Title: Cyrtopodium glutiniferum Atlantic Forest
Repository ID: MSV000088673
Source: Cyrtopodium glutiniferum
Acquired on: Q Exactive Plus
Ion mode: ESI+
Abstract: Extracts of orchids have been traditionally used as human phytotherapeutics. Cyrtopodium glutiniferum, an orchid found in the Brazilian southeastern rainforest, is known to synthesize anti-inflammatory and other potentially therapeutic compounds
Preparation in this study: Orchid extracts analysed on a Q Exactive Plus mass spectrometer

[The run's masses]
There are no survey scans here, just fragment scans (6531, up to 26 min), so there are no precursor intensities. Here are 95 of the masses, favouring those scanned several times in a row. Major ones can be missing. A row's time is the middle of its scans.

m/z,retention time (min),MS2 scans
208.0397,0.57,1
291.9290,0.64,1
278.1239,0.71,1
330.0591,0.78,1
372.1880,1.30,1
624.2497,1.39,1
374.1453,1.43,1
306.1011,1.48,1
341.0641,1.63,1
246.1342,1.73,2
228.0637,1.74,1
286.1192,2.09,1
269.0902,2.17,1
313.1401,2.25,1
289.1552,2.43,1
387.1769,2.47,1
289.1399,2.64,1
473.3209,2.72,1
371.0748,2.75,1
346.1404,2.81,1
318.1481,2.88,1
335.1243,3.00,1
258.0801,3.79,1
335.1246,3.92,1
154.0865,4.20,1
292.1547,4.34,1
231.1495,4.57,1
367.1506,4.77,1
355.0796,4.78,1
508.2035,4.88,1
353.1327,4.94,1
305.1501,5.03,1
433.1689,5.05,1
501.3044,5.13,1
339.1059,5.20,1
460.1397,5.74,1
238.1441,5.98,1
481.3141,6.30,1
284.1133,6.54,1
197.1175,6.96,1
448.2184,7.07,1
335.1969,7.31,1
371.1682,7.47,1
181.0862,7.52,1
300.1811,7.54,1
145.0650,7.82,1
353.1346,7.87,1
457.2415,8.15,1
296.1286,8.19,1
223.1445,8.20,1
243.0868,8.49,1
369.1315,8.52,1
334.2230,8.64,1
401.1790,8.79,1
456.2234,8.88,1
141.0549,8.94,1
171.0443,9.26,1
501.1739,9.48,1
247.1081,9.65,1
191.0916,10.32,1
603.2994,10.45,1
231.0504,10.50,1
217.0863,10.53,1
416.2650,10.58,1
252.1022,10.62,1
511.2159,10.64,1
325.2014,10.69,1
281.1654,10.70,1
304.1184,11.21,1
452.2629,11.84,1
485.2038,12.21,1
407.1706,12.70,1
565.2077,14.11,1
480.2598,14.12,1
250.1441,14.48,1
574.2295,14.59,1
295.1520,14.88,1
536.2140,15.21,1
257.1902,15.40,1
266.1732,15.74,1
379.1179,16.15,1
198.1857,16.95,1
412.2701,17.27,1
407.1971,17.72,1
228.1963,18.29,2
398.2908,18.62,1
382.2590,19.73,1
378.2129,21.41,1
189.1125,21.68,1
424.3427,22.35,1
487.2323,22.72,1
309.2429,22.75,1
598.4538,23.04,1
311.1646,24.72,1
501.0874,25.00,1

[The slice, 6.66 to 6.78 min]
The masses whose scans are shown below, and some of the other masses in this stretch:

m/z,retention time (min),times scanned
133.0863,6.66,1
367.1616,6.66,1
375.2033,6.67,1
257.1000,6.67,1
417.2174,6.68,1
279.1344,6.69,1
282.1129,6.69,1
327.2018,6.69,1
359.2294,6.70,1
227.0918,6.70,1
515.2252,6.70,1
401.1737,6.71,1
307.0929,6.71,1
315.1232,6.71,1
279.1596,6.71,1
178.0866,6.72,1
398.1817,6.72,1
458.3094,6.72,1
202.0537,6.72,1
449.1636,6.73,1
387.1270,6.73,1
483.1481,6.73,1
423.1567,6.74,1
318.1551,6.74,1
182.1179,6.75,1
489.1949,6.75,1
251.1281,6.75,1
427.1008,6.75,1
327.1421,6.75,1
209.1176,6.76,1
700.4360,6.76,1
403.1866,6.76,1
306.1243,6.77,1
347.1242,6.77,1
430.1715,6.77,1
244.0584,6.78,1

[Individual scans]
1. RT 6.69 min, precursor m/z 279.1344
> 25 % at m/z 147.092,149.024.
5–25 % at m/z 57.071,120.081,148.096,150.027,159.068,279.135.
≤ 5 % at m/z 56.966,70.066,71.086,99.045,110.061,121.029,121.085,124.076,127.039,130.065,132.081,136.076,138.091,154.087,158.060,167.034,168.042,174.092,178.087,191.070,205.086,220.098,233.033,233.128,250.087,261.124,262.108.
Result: [M+H]+ of C14H18N2O4; best candidate, uncertain: alpha-ribazole, Cc1cc2ncn(C3OC(CO)C(O)C3O)c2cc1C.
Assigned peaks: 279.135 C14H19N2O4+ (precursor); 158.060 C10H8NO+ (C4H11NO3 lost); 149.024 C8H5O3+ (C6H14N2O lost); 147.092 C9H11N2+ (C5H8O4 lost); 120.081 C8H10N+ (C6H9NO4 lost); 57.071 C4H9+
Ranked candidates for C14H18N2O4 [M+H]+: alpha-ribazole, Cc1cc2ncn(C3OC(CO)C(O)C3O)c2cc1C, p=56%; something else, p=44%

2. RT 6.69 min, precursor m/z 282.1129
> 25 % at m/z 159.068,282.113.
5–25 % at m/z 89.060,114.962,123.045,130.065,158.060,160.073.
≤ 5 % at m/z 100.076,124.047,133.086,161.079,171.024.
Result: Likely formula C17H15NO3 ([M+H]+, ion C17H16NO3+).
Assigned peaks: 282.113 C17H16NO3+ (precursor); 159.068 C10H9NO+•; 158.060 C10H8NO+ (C7H8O2 lost); 130.065 C9H8N+ (C8H8O3 lost); 123.045 C7H7O2+ (C10H9NO lost)

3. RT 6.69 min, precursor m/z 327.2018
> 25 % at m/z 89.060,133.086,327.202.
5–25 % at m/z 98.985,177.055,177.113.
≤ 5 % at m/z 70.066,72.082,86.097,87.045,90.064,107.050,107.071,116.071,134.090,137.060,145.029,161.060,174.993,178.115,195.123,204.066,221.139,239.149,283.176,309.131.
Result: [M+H]+ of C14H30O8, probably heptaethylene glycol, OCCOCCOCCOCCOCCOCCOCCO. Likely class: Organooxygen compounds.
Assigned peaks: 327.202 C14H31O8+ (precursor); 177.113 C8H17O4+ (*CCOCCOCCOCCO); 133.086 C6H13O3+ (*CCOCCOCCO); 89.060 C4H9O2+ (*CCOCCO)
Ranked candidates for C14H30O8 [M+H]+: heptaethylene glycol, OCCOCCOCCOCCOCCOCCOCCO, p=79%; something else, p=21%

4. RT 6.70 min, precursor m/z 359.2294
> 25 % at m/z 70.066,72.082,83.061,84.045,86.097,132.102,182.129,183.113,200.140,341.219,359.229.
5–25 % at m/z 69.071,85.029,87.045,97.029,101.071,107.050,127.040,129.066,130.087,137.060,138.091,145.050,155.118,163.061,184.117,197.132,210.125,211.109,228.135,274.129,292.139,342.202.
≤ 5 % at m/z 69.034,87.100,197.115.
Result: [M+H]+ of C16H30N4O5; a weak lead is Gln-Val-Leu, CC(C)CC(NC(=O)C(NC(=O)C(N)CCC(N)=O)C(C)C)C(=O)O or something close to it.
Assigned peaks: 359.229 C16H31N4O5+ (precursor); 341.219 C16H29N4O4+ (H2O lost); 228.135 C10H18N3O3+ (C6H13NO2 lost); 211.109 C10H15N2O3+ (C6H16N2O2 lost); 210.125 C10H16N3O2+ (C6H15NO3 lost); 200.140 C9H18N3O2+ (C7H13NO3 lost); 183.113 C9H15N2O2+ (C7H16N2O3 lost); 182.129 C9H16N3O+ (C7H15NO4 lost); 163.061 C6H11O5+ (C10H20N4 lost); 155.118 C8H15N2O+; 145.050 C6H9O4+; 138.091 C8H12NO+; 137.060 C8H9O2+; 132.102 C6H14NO2+; 130.087 C6H12NO2+; 129.066 C5H9N2O2+; 127.040 C6H7O3+; 107.050 C7H7O+; 101.071 C4H9N2O+; 97.029 C5H5O2+; 87.045 C4H7O2+; 86.097 C5H12N+; 85.029 C4H5O2+; 84.045 C4H6NO+; 83.061 C4H7N2+; 72.082 C4H10N+; 70.066 C4H8N+; 69.071 C5H9+
Ranked candidates for C16H30N4O5 [M+H]+: Gln-Val-Leu, CC(C)CC(NC(=O)C(NC(=O)C(N)CCC(N)=O)C(C)C)C(=O)O, p=20%; Gln-Val-Ile, CCC(C)C(NC(=O)C(NC(=O)C(N)CCC(N)=O)C(C)C)C(=O)O, p=12%; something else, p=68%

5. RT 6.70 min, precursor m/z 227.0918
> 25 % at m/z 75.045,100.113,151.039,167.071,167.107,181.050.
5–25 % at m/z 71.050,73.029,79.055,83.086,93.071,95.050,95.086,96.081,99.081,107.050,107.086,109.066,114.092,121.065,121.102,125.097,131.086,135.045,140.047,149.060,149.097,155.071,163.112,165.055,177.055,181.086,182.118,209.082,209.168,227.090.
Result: Likely formula C11H14O5 ([M+H]+, ion C11H15O5+).
Assigned peaks: 209.082 C11H13O4+ (H2O lost); 181.086 C10H13O3+ (CH2O2 lost); 181.050 C9H9O4+ (C2H6O lost); 177.055 C10H9O3+; 167.071 C9H11O3+ (C2H4O2 lost); 165.055 C9H9O3+ (C2H6O2 lost); 155.071 C8H11O3+ (C3H4O2 lost); 151.039 C8H7O3+ (C3H8O2 lost); 149.097 C10H13O+ (CH2O4 lost); 149.060 C9H9O2+ (C2H6O3 lost); 140.047 C7H8O3+•; 135.045 C8H7O2+ (C3H8O3 lost); 131.086 C10H11+ (CH4O5 lost); 125.097 C8H13O+ (C3H2O4 lost); 121.102 C9H13+ (C2H2O5 lost); 121.065 C8H9O+ (C3H6O4 lost); 109.066 C7H9O+ (C4H6O4 lost); 107.086 C8H11+ (C3H4O5 lost); 107.050 C7H7O+ (C4H8O4 lost); 99.081 C6H11O+ (C5H4O4 lost); 95.086 C7H11+ (C4H4O5 lost); 95.050 C6H7O+ (C5H8O4 lost); 93.071 C7H9+ (C4H6O5 lost); 83.086 C6H11+ (C5H4O5 lost); 79.055 C6H7+ (C5H8O5 lost); 75.045 C3H7O2+ (C8H8O3 lost); 73.029 C3H5O2+ (C8H10O3 lost); 71.050 C4H7O+ (C7H8O4 lost)

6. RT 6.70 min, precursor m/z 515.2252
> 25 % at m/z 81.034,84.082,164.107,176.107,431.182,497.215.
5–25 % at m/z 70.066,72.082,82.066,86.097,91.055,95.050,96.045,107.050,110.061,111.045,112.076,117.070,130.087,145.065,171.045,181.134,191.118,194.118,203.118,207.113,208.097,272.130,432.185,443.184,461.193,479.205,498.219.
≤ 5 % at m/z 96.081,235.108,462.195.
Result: Losses from the precursor: 2 H2O to 479.205. Candidate ion formulas, none certain: C23H35N2O11+ 0.56. Top candidate: [M+H]+ of C23H34N2O11. Under C23H35N2O11+: peaks explained: 497.215 C23H33N2O10+, 479.205 C23H31N2O9+, 443.184 C23H27N2O7+, 431.182 C22H27N2O7+, 272.130 C16H18NO3+, 235.108 C12H15N2O3+, 208.097 C11H14NO3+, 207.113 C11H15N2O2+, 203.118 C12H15N2O+, 194.118 C11H16NO2+, 181.134 C10H17N2O+, 176.107 C11H14NO+, 171.045 C11H7O2+, 164.107 C10H14NO+, 145.065 C10H9O+, 130.087 C6H12NO2+, 117.070 C9H9+, 112.076 C6H10NO+, 111.045 C6H7O2+, 110.061 C6H8NO+, 107.050 C7H7O+, 96.081 C6H10N+, 96.045 C5H6NO+, 95.050 C6H7O+, 91.055 C7H7+, 86.097 C5H12N+, 84.082 C5H10N+, 82.066 C5H8N+, 81.034 C5H5O+, 72.082 C4H10N+, 70.066 C4H8N+. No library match.

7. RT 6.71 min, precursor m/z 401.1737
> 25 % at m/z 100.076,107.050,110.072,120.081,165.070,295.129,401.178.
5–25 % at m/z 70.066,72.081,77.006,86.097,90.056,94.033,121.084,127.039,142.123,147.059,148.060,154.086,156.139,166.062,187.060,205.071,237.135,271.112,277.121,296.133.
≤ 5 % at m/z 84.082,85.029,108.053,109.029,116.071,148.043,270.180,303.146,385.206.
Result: Small ions: 166.062 C7H8N3O2+, 156.139 C9H18NO+, 127.039 C6H7O3+, 120.081 C8H10N+, 116.071 C5H10NO2+, 110.072 C5H8N3+, 109.029 C6H5O2+, 107.050 C7H7O+, 100.076 C5H10NO+, 90.056 C3H8NO2+, 85.029 C4H5O2+, 84.082 C5H10N+, 72.081 C4H10N+, 70.066 C4H8N+. No formula scored well. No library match.

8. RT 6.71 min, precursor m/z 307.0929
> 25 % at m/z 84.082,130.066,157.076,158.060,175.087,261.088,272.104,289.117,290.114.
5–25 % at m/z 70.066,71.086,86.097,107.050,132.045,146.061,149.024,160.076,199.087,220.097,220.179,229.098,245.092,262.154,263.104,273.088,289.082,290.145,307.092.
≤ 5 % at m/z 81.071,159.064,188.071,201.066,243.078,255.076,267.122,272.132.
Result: Likely formula C14H14N2O6 ([M+H]+, ion C14H15N2O6+).
Assigned peaks: 307.092 C14H15N2O6+ (precursor); 289.082 C14H13N2O5+ (H2O lost); 263.104 C13H15N2O4+ (CO2 lost); 261.088 C13H13N2O4+ (CH2O2 lost); 245.092 C13H13N2O3+ (CH2O3 lost); 243.078 C13H11N2O3+ (CH2O2 + H2O lost); 229.098 C13H13N2O2+ (CH2O4 lost); 201.066 C11H9N2O2+ (C3H6O4 lost); 188.071 C11H10NO2+ (C3H5NO4 lost); 175.087 C10H11N2O+ (C4H4O5 lost); 160.076 C10H10NO+ (C4H5NO5 lost); 158.060 C10H8NO+ (C4H7NO5 lost); 157.076 C10H9N2+ (C4H6O6 lost); 149.024 C8H5O3+ (C6H10N2O3 lost); 146.061 C9H8NO+ (C5H7NO5 lost); 132.045 C8H6NO+ (C6H9NO5 lost); 130.066 C9H8N+ (C5H7NO6 lost); 107.050 C7H7O+; 84.082 C5H10N+; 81.071 C6H9+; 70.066 C4H8N+

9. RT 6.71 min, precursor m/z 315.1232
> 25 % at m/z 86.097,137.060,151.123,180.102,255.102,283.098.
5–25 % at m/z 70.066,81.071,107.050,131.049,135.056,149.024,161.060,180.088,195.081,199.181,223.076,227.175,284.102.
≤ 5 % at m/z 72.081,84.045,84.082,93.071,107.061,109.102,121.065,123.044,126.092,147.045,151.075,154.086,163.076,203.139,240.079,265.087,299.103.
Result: Losses from the precursor: CH4O to 283.098, C2H4O2 to 255.102. Small ions: 151.123 C9H15N2+, 149.024 C8H5O3+, 135.056 C7H7N2O+, 131.049 C9H7O+, 107.050 C7H7O+, 86.097 C5H12N+, 81.071 C6H9+, 70.066 C4H8N+. No formula scored well. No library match.

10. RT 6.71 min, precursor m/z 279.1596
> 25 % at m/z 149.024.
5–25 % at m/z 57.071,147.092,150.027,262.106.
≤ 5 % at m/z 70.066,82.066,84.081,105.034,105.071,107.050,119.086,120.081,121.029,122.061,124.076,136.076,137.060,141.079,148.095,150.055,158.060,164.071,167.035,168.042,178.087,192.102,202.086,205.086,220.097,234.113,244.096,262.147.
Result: Likely formula C16H22O4 ([M+H]+, ion C16H23O4+). Likely class: Benzene and substituted derivatives.
Assigned peaks: 149.024 C8H5O3+ (C8H18O lost); 57.071 C4H9+

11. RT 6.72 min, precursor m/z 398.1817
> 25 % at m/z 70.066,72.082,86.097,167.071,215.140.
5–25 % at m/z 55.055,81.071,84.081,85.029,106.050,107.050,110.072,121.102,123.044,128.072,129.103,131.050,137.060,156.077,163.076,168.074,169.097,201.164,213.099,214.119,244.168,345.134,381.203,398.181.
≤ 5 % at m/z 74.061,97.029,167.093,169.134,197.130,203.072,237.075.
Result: Small ions: 156.077 C6H10N3O2+, 129.103 C6H13N2O+, 128.072 C6H10NO2+, 123.044 C7H7O2+, 121.102 C9H13+, 110.072 C5H8N3+, 107.050 C7H7O+, 106.050 C3H8NO3+, 86.097 C5H12N+, 85.029 C4H5O2+, 84.081 C5H10N+, 81.071 C6H9+, 72.082 C4H10N+. No formula scored well. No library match.

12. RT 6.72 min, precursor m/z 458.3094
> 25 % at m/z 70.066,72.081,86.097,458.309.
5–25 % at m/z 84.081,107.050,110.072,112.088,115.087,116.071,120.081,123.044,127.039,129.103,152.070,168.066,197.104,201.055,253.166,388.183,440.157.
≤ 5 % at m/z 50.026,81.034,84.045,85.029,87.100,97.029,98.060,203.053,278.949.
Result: Small ions: 168.066 C8H10NO3+, 129.103 C6H13N2O+, 123.044 C7H7O2+, 120.081 C8H10N+, 116.071 C5H10NO2+, 115.087 C5H11N2O+, 112.088 C5H10N3+, 110.072 C5H8N3+, 107.050 C7H7O+, 98.060 C5H8NO+, 97.029 C5H5O2+, 86.097 C5H12N+, 85.029 C4H5O2+, 84.081 C5H10N+, 84.045 C4H6NO+, 72.081 C4H10N+. No formula scored well. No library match.

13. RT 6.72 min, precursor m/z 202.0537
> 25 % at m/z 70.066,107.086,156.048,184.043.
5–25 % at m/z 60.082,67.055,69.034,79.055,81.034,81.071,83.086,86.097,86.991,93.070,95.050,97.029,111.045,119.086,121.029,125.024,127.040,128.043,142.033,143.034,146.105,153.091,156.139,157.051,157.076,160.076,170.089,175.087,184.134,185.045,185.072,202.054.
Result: Likely formula C8H11NO3S ([M+H]+, ion C8H12NO3S+).
Assigned peaks: 202.054 C8H12NO3S+ (precursor); 184.043 C8H10NO2S+ (H2O lost); 156.048 C7H10NOS+ (CH2O2 lost); 142.033 C6H8NOS+ (C2H4O2 lost); 127.040 C6H7O3+ (C2H5NS lost); 125.024 C6H5O3+ (C2H7NS lost); 121.029 C7H5O2+; 111.045 C6H7O2+ (C2H5NOS lost); 107.086 C8H11+ (HNO3S lost); 97.029 C5H5O2+ (C3H7NOS lost); 95.050 C6H7O+ (C2H5NO2S lost); 93.070 C7H9+ (CH3NO3S lost); 86.991 C3H3OS+ (C5H9NO2 lost); 86.097 C5H12N+ (C3O3S lost); 83.086 C6H11+ (C2HNO3S lost); 81.071 C6H9+ (C2H3NO3S lost); 81.034 C5H5O+ (C3H7NO2S lost); 79.055 C6H7+ (C2H5NO3S lost); 70.066 C4H8N+ (C4H4O3S lost); 69.034 C4H5O+ (C4H7NO2S lost); 67.055 C5H7+ (C3H5NO3S lost)

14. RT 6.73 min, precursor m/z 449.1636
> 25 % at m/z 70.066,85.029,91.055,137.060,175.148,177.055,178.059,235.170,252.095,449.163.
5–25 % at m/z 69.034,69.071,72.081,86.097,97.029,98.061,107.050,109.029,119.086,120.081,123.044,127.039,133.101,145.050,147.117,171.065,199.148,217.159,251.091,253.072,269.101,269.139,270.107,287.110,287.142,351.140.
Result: Losses from the precursor: C6H12O6 to 269.101. Small ions: 127.039 C6H7O3+, 123.044 C7H7O2+, 120.081 C8H10N+, 119.086 C9H11+, 109.029 C6H5O2+, 107.050 C7H7O+, 98.061 C5H8NO+, 97.029 C5H5O2+, 91.055 C7H7+, 86.097 C5H12N+, 85.029 C4H5O2+, 72.081 C4H10N+, 70.066 C4H8N+, 69.071 C5H9+, 69.034 C4H5O+. No formula scored well. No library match.

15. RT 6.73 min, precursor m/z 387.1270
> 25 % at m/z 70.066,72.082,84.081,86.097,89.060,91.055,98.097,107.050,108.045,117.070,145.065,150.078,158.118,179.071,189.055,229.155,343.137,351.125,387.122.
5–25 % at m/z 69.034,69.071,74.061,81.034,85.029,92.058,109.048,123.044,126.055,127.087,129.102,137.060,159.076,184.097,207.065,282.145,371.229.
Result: Losses from the precursor: C6H12O6 to 207.065. Small ions: 158.118 C8H16NO2+, 150.078 C6H8N5+, 145.065 C10H9O+, 127.087 C6H11N2O+, 126.055 C6H8NO2+, 123.044 C7H7O2+, 117.070 C9H9+, 108.045 C6H6NO+, 107.050 C7H7O+, 98.097 C6H12N+, 91.055 C7H7+, 89.060 C4H9O2+, 86.097 C5H12N+, 85.029 C4H5O2+, 84.081 C5H10N+, 81.034 C5H5O+, 74.061 C3H8NO+, 72.082 C4H10N+, 69.071 C5H9+, 69.034 C4H5O+. No formula scored well. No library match.

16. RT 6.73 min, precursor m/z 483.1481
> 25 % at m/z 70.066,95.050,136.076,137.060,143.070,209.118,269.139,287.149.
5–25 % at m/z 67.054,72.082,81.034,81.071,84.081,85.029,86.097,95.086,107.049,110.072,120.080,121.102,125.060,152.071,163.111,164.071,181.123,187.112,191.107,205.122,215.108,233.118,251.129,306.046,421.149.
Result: Small ions: 136.076 C8H10NO+, 125.060 C7H9O2+, 121.102 C9H13+, 110.072 C5H8N3+, 95.086 C7H11+, 95.050 C6H7O+, 86.097 C5H12N+, 85.029 C4H5O2+, 84.081 C5H10N+, 81.071 C6H9+, 81.034 C5H5O+, 70.066 C4H8N+, 67.054 C5H7+. No formula scored well. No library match.

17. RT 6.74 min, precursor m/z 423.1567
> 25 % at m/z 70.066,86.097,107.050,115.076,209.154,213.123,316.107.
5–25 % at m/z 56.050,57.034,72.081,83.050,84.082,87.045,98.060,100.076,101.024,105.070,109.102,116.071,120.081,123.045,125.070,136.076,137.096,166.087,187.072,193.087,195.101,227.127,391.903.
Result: Small ions: 123.045 C7H7O2+, 120.081 C8H10N+, 116.071 C5H10NO2+, 115.076 C6H11O2+, 109.102 C8H13+, 107.050 C7H7O+, 101.024 C4H5O3+, 100.076 C5H10NO+, 98.060 C5H8NO+, 87.045 C4H7O2+, 86.097 C5H12N+, 84.082 C5H10N+, 72.081 C4H10N+. No formula scored well. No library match.

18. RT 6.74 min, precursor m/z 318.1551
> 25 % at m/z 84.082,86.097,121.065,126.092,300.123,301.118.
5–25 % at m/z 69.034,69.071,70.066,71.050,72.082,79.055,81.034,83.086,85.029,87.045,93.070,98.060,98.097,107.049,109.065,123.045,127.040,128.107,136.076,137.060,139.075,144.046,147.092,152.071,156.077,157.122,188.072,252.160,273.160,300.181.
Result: Tentative composition C14H24NO7+.
Assigned peaks: 188.072 C11H10NO2+; 157.122 C9H17O2+ (C5H7NO5 lost); 152.071 C8H10NO2+ (C6H14O5 lost); 139.075 C8H11O2+ (C6H13NO5 lost); 137.060 C8H9O2+ (C6H15NO5 lost); 127.040 C6H7O3+ (C8H17NO4 lost); 123.045 C7H7O2+ (C7H17NO5 lost); 121.065 C8H9O+ (C6H15NO6 lost); 109.065 C7H9O+; 107.049 C7H7O+; 93.070 C7H9+; 87.045 C4H7O2+; 85.029 C4H5O2+; 83.086 C6H11+; 81.034 C5H5O+; 79.055 C6H7+; 71.050 C4H7O+; 69.071 C5H9+; 69.034 C4H5O+

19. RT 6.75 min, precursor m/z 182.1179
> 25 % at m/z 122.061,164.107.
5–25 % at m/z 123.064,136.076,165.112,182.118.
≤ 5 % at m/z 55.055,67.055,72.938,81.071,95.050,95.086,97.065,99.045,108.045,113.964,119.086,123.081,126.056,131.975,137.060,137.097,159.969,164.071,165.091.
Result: Likely formula C10H15NO2 ([M+H]+, ion C10H16NO2+).
Assigned peaks: 182.118 C10H16NO2+ (precursor); 164.107 C10H14NO+ (H2O lost); 136.076 C8H10NO+ (C2H6O lost); 123.081 C8H11O+ (C2H5NO lost); 122.061 C7H8NO+ (C3H8O lost)

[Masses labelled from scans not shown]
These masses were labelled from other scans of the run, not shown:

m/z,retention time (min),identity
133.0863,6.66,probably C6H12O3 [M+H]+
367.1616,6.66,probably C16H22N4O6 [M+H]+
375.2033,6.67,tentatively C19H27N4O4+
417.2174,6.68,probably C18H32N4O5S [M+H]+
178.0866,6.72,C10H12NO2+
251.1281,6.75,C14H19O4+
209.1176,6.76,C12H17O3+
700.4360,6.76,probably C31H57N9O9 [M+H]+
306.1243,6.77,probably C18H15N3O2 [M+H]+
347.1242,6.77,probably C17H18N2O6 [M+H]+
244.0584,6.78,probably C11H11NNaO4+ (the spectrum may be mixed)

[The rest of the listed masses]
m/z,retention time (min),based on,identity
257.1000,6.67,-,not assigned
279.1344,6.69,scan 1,"tentatively alpha-ribazole, C14H18N2O4 [M+H]+"
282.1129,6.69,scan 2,probably C17H15NO3 [M+H]+
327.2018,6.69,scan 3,"likely heptaethylene glycol, C14H30O8 [M+H]+, usually a lab contaminant"
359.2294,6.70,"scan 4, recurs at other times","tentatively Gln-Val-Leu or an isomer, C16H30N4O5 [M+H]+ (perhaps background, or a peak's tail)"
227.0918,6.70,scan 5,probably C11H14O5 [M+H]+
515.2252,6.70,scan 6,not assigned
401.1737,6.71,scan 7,not assigned
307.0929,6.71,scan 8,probably C14H14N2O6 [M+H]+
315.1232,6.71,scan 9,not assigned
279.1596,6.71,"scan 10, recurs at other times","probably C16H22O4 [M+H]+ (perhaps background, or a peak's tail)"
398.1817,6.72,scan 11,not assigned
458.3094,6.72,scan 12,not assigned
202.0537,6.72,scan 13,probably C8H11NO3S [M+H]+
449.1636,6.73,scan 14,not assigned
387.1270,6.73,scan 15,not assigned
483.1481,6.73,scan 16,not assigned
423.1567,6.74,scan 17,not assigned
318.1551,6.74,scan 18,tentatively C14H24NO7+
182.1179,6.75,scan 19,probably C10H15NO2 [M+H]+
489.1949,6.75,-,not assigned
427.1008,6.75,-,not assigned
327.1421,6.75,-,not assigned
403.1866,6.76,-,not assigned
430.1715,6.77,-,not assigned